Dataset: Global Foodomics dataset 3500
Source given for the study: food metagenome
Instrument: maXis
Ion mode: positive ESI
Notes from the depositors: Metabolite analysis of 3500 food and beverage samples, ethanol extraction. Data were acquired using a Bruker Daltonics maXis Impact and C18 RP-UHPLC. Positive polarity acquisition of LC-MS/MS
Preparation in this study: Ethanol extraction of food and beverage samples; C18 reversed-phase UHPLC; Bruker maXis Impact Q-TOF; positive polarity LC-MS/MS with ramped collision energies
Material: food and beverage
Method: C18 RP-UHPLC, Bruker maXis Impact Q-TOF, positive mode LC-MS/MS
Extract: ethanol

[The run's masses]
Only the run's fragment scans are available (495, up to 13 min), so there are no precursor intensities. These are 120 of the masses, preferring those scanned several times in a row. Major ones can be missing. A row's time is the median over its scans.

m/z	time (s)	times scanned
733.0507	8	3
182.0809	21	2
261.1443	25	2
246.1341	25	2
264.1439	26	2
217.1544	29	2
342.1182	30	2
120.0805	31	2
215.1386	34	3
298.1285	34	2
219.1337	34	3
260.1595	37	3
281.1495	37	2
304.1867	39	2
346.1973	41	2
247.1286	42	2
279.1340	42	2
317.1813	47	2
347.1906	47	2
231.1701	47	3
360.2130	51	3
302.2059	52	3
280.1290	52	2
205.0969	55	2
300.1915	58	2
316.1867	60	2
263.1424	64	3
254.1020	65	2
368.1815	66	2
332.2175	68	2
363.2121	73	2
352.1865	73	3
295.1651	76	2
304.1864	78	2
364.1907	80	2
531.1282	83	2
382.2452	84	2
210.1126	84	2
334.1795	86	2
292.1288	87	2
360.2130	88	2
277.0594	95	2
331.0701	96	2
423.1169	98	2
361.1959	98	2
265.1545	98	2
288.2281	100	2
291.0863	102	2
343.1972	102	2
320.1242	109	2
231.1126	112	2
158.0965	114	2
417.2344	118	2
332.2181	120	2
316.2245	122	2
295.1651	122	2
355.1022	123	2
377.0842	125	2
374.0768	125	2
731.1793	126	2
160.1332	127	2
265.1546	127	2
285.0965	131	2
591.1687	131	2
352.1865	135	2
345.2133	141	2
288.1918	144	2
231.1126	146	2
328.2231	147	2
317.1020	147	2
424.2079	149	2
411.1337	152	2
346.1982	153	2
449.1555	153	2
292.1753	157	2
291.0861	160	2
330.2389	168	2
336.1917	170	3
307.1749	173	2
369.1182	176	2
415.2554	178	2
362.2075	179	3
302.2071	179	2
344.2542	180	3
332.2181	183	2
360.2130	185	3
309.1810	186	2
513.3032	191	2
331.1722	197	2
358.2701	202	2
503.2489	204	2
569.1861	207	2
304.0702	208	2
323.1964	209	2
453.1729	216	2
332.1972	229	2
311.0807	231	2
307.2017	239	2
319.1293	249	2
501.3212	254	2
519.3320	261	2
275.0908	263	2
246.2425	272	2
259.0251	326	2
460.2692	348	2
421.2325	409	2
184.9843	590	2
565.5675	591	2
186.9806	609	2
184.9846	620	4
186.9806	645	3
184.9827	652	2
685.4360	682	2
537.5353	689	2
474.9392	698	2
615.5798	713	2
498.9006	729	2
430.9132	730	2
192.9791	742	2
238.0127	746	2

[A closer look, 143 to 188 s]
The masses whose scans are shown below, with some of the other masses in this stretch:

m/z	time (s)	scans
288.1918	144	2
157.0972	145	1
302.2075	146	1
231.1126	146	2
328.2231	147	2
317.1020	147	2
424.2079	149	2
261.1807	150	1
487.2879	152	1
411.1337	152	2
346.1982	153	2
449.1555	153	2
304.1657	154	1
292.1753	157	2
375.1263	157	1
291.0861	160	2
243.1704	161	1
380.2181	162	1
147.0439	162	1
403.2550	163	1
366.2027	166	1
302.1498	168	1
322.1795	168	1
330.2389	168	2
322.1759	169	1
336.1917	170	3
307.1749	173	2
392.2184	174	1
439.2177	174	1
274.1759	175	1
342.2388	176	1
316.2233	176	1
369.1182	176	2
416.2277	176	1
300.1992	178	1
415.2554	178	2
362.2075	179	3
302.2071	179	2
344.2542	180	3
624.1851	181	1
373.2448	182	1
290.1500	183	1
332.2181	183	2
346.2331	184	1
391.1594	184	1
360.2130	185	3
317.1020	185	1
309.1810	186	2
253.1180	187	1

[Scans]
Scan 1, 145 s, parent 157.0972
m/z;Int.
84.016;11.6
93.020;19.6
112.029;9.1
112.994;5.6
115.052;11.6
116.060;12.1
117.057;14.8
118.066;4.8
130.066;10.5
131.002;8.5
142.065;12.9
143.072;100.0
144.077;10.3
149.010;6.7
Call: Ion formula probably C7H13N2O2+. May be an in-source fragment. Some main peaks are unassigned, so the spectrum may be mixed.

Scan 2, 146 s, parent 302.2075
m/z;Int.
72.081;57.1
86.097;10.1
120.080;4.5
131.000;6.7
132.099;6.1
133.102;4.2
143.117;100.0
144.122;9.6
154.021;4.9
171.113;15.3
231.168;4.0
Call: Ion formula probably C14H28N3O4+. The call may need more than this one scan. Estimated probability 0.80.

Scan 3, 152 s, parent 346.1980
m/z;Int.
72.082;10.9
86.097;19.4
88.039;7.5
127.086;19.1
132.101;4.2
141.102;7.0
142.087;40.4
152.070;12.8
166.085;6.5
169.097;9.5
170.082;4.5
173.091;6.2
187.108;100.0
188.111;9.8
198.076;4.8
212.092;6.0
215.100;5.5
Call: Ion C15H28N3O6+, likely [M+H]+ of C15H27N3O6; structure open. Estimated probability 0.98.

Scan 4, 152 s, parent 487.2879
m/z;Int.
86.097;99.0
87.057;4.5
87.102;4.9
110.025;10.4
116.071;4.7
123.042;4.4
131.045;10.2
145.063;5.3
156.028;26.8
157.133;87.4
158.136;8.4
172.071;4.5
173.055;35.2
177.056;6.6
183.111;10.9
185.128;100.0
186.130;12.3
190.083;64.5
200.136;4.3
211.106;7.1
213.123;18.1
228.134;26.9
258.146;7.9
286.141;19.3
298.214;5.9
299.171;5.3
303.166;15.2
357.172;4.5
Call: Ion C21H39N6O7+, likely [M+H]+ of C21H38N6O7; structure open. Estimated probability 0.99. Likely class: Polypeptides.

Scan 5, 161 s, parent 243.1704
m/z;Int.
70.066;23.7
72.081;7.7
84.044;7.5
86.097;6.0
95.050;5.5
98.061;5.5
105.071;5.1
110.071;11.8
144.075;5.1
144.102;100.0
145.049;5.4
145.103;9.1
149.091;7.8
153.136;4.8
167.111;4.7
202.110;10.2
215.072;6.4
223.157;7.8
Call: Ion C12H23N2O3+, likely [M+H]+ of C12H22N2O3; structure open. Estimated probability 0.83. Likely class: Carboxylic acids and derivatives.
Structure candidates for C12H22N2O3 [M+H]+, most likely first:
CCOC(=O)C1CCCN1C(=O)C(N)C(C)C: 0.19
none of these: 0.81

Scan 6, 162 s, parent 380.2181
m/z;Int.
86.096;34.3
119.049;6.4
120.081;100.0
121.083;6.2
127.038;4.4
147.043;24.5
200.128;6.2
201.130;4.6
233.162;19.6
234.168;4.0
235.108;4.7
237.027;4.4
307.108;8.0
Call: Ion C19H30N3O5+, likely [M+H]+ of C19H29N3O5; structure open. Estimated probability 0.80.
Structure candidates for C19H29N3O5 [M+H]+, most likely first:
Phe-Thr-Ile, CCC(C)C(NC(=O)C(NC(=O)C(N)Cc1ccccc1)C(C)O)C(=O)O: 0.11
Leu-Phe-Thr, CC(C)CC(N)C(=O)NC(Cc1ccccc1)C(=O)NC(C(=O)O)C(C)O: 0.10
Phe-Ile-Thr, CCC(C)C(NC(=O)C(N)Cc1ccccc1)C(=O)NC(C(=O)O)C(C)O: 0.09
Ile-Phe-Thr, CCC(C)C(N)C(=O)NC(Cc1ccccc1)C(=O)NC(C(=O)O)C(C)O: 0.05
Phe-Leu-Thr, CC(C)CC(NC(=O)C(N)Cc1ccccc1)C(=O)NC(C(=O)O)C(C)O: 0.04
none of these: 0.61

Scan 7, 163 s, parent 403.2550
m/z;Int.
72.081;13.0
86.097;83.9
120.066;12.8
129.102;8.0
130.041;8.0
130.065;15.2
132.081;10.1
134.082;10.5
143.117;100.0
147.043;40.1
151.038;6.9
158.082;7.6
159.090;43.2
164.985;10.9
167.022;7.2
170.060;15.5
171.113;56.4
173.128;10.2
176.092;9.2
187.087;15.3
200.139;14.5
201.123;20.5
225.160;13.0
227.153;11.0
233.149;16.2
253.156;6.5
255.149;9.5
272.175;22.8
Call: Fragments with one fitting formula: 173.128 C8H17N2O2+, 132.081 C9H10N+, 130.065 C9H8N+, 86.097 C5H12N+, 72.081 C4H10N+.

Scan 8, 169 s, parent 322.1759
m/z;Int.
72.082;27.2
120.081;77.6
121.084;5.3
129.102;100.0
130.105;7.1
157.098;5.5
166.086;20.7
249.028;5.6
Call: Ion C16H24N3O4+, likely [M+H]+ of C16H23N3O4; structure open. Estimated probability 0.99.

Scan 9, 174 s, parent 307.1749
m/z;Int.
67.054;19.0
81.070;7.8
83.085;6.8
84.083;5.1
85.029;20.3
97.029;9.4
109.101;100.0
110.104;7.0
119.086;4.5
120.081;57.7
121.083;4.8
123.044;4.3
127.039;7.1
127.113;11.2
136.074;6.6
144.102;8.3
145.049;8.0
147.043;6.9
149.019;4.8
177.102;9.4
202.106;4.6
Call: Fragments with one fitting formula: 144.102 C7H14NO2+, 120.081 C8H10N+, 109.101 C8H13+, 85.029 C4H5O2+, 67.054 C5H7+.

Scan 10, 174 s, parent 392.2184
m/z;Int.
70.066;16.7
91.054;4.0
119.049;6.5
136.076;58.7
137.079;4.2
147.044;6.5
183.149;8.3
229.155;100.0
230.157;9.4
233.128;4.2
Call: [M+H]+ of C20H29N3O5; a weak lead is Tyr-Pro-Ile, CCC(C)C(NC(=O)C1CCCN1C(=O)C(N)Cc1ccc(O)cc1)C(=O)O or something close to it. Estimated probability 0.52.
Structure candidates for C20H29N3O5 [M+H]+, most likely first:
Tyr-Pro-Ile, CCC(C)C(NC(=O)C1CCCN1C(=O)C(N)Cc1ccc(O)cc1)C(=O)O: 0.11
none of these: 0.89

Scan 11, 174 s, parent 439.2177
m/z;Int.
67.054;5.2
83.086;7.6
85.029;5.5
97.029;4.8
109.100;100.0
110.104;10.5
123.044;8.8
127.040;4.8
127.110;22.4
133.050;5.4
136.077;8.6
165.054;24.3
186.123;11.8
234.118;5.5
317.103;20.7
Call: Ion formula probably C19H35O11+. Estimated probability 0.53.

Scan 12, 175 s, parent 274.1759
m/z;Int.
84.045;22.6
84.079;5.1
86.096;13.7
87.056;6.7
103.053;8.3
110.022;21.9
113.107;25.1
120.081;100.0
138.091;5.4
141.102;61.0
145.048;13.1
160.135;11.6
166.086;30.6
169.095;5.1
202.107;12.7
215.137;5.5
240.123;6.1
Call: Ranked ion formulas (unconfirmed): C12H24N3O4+ 0.52. The first would be C12H23N3O4 as [M+H]+. Fragments with one fitting formula: 141.102 C7H13N2O+, 138.091 C8H12NO+, 120.081 C8H10N+, 113.107 C6H13N2+, 86.096 C5H12N+.

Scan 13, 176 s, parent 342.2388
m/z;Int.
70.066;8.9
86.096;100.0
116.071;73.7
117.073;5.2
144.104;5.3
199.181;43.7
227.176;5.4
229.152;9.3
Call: [M+H]+ of C17H31N3O4; a weak lead is Ile-Ile-Pro, CCC(C)C(N)C(=O)NC(C(=O)N1CCCC1C(=O)O)C(C)CC or something close to it. Estimated probability 0.52. Likely class: Carboxylic acids and derivatives.
Structure candidates for C17H31N3O4 [M+H]+, most likely first:
Ile-Ile-Pro, CCC(C)C(N)C(=O)NC(C(=O)N1CCCC1C(=O)O)C(C)CC: 0.25
Ile-Leu-Pro, CCC(C)C(N)C(=O)NC(CC(C)C)C(=O)N1CCCC1C(=O)O: 0.08
Leu-Ile-Pro, CCC(C)C(NC(=O)C(N)CC(C)C)C(=O)N1CCCC1C(=O)O: 0.05
Leu-Leu-Pro, CC(C)CC(N)C(=O)NC(CC(C)C)C(=O)N1CCCC1C(=O)O: 0.05
none of these: 0.57

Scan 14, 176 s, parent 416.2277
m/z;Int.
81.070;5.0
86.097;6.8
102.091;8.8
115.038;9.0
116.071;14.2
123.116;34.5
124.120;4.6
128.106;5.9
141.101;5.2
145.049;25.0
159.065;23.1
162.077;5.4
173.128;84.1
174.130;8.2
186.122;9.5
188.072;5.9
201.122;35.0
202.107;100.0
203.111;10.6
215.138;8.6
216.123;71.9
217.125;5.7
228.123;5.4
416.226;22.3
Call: Ion C20H34NO8+, likely [M+H]+ of C20H33NO8; structure open. A better scan would help confirm this. Estimated probability 0.89.

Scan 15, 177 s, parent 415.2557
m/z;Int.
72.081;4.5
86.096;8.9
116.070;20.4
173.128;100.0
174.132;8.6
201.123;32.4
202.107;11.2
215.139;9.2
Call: Ion C19H35N4O6+, likely [M+H]+ of C19H34N4O6; structure open. Estimated probability 1.00.
Structure candidates for C19H34N4O6 [M+H]+, most likely first:
CC(C)CC(NC(=O)C(N)CO)C(=O)NC(C(=O)N1CCCC1C(=O)O)C(C)C (in silico): 0.06
CCC(C)C(NC(=O)C(N)CO)C(=O)NC(C(=O)N1CCCC1C(=O)O)C(C)C (in silico): 0.05
none of these: 0.89

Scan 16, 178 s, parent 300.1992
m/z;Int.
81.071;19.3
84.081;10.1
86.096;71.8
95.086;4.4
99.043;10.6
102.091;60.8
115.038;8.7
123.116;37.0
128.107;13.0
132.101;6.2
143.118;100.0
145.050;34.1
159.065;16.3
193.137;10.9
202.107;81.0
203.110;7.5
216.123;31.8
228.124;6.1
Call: Fragments with one fitting formula: 143.118 C7H15N2O+, 128.107 C7H14NO+, 123.116 C9H15+, 102.091 C5H12NO+, 86.096 C5H12N+.

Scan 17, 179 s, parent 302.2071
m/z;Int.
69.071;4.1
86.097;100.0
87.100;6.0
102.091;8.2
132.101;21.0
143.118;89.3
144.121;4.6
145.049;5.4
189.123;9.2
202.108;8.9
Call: Ion C14H28N3O4+, likely [M+H]+ of C14H27N3O4; structure open. Estimated probability 0.98.
Structure candidates for C14H27N3O4 [M+H]+, most likely first:
Gly-Ile-Ile, CCC(C)C(NC(=O)C(NC(=O)CN)C(C)CC)C(=O)O: 0.17
Gly-Leu-Ile, CCC(C)C(NC(=O)C(CC(C)C)NC(=O)CN)C(=O)O: 0.05
Gly-Ile-Leu, CCC(C)C(NC(=O)CN)C(=O)NC(CC(C)C)C(=O)O: 0.04
none of these: 0.74

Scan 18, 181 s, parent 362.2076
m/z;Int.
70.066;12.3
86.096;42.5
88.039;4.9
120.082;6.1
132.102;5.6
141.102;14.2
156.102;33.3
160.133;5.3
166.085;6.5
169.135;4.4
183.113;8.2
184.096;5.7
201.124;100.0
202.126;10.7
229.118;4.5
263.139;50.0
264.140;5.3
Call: Ion formula probably C19H28N3O4+. Estimated probability 0.65.
Structure candidates for C19H27N3O4 [M+H]+, most likely first:
Val-Pro-Phe, CC(C)C(N)C(=O)N1CCCC1C(=O)NC(Cc1ccccc1)C(=O)O: 0.12
none of these: 0.88

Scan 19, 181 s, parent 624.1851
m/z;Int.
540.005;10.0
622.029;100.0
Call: Ion formula probably C27H34N3O12S+. Some main peaks are unassigned, so the spectrum may be mixed.

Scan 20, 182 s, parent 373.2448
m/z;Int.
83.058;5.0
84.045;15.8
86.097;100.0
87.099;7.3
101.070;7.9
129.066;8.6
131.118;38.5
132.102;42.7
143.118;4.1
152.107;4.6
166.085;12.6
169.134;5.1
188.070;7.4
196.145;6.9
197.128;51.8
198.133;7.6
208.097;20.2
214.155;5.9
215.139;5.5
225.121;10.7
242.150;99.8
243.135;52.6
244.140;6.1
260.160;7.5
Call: [M+H]+ of C17H32N4O5; a weak lead is Gln-Leu-Ile, CCC(C)C(NC(=O)C(CC(C)C)NC(=O)C(N)CCC(N)=O)C(=O)O or something close to it. Estimated probability 0.51.

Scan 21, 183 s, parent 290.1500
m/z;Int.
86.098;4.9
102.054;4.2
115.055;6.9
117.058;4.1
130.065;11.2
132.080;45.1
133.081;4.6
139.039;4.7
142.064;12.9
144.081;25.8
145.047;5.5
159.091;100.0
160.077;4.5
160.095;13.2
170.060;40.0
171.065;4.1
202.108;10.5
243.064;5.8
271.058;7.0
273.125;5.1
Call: Likely CC(C)(NC(=O)C(N)Cc1c[nH]c2ccccc12)C(=O)O or a close isomer (C15H19N3O3, [M+H]+). Estimated probability 0.77. Likely class: Carboxylic acids and derivatives.
Structure candidates for C15H19N3O3 [M+H]+, most likely first:
CC(C)(NC(=O)C(N)Cc1c[nH]c2ccccc12)C(=O)O: 0.21
none of these: 0.79

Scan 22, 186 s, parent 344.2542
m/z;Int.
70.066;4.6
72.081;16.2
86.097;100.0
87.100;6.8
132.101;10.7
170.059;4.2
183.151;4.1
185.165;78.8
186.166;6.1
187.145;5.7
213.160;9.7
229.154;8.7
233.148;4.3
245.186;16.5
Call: Ion C17H34N3O4+, likely [M+H]+ of C17H33N3O4; structure open. Estimated probability 0.95. Likely class: Polypeptides.
Structure candidates for C17H33N3O4 [M+H]+, most likely first:
Val-Ile-Ile, CCC(C)C(NC(=O)C(NC(=O)C(N)C(C)C)C(C)CC)C(=O)O: 0.06
Val-Ile-Leu, CCC(C)C(NC(=O)C(N)C(C)C)C(=O)NC(CC(C)C)C(=O)O: 0.04
Val-Leu-Ile, CCC(C)C(NC(=O)C(CC(C)C)NC(=O)C(N)C(C)C)C(=O)O: 0.03
none of these: 0.87

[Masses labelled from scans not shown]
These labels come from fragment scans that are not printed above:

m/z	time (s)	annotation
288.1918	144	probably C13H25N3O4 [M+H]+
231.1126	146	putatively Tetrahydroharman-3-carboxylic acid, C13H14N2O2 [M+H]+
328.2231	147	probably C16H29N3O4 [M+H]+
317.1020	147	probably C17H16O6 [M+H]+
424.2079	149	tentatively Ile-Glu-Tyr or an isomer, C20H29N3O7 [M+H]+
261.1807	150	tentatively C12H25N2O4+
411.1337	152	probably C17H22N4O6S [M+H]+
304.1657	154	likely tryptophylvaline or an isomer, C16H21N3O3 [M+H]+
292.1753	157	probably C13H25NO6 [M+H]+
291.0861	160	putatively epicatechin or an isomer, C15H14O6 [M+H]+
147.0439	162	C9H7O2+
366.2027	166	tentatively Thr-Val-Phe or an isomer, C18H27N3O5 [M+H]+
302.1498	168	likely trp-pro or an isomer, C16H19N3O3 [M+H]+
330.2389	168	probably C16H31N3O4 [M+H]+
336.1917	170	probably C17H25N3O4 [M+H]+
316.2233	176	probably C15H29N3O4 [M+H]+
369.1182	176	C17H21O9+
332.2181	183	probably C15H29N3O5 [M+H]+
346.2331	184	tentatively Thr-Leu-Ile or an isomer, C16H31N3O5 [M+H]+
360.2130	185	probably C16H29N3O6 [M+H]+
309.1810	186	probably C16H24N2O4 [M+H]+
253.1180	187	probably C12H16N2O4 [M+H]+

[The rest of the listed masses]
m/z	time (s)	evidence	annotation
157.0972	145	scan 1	tentatively C7H13N2O2+ (the spectrum may be mixed)
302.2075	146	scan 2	tentatively C14H28N3O4+
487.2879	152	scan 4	probably C21H38N6O7 [M+H]+
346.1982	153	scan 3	probably C15H27N3O6 [M+H]+
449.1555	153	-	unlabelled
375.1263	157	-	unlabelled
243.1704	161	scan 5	probably C12H22N2O3 [M+H]+
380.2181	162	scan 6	probably C19H29N3O5 [M+H]+
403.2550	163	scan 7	unlabelled
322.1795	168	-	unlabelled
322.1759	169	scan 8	probably C16H23N3O4 [M+H]+
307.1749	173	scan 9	unlabelled
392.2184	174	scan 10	tentatively Tyr-Pro-Ile or an isomer, C20H29N3O5 [M+H]+
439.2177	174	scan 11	tentatively C19H35O11+
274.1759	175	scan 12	unlabelled
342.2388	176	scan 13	tentatively Ile-Ile-Pro or an isomer, C17H31N3O4 [M+H]+
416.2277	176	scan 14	probably C20H33NO8 [M+H]+
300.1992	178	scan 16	unlabelled
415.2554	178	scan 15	probably C19H34N4O6 [M+H]+
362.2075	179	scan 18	tentatively C19H28N3O4+
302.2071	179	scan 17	probably C14H27N3O4 [M+H]+
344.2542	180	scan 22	probably C17H33N3O4 [M+H]+
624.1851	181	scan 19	tentatively C27H34N3O12S+ (the spectrum may be mixed)
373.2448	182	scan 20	tentatively Gln-Leu-Ile or an isomer, C17H32N4O5 [M+H]+
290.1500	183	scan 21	likely CC(C)(NC(=O)C(N)Cc1c[nH]c2ccccc12)C(=O)O or an isomer, C15H19N3O3 [M+H]+
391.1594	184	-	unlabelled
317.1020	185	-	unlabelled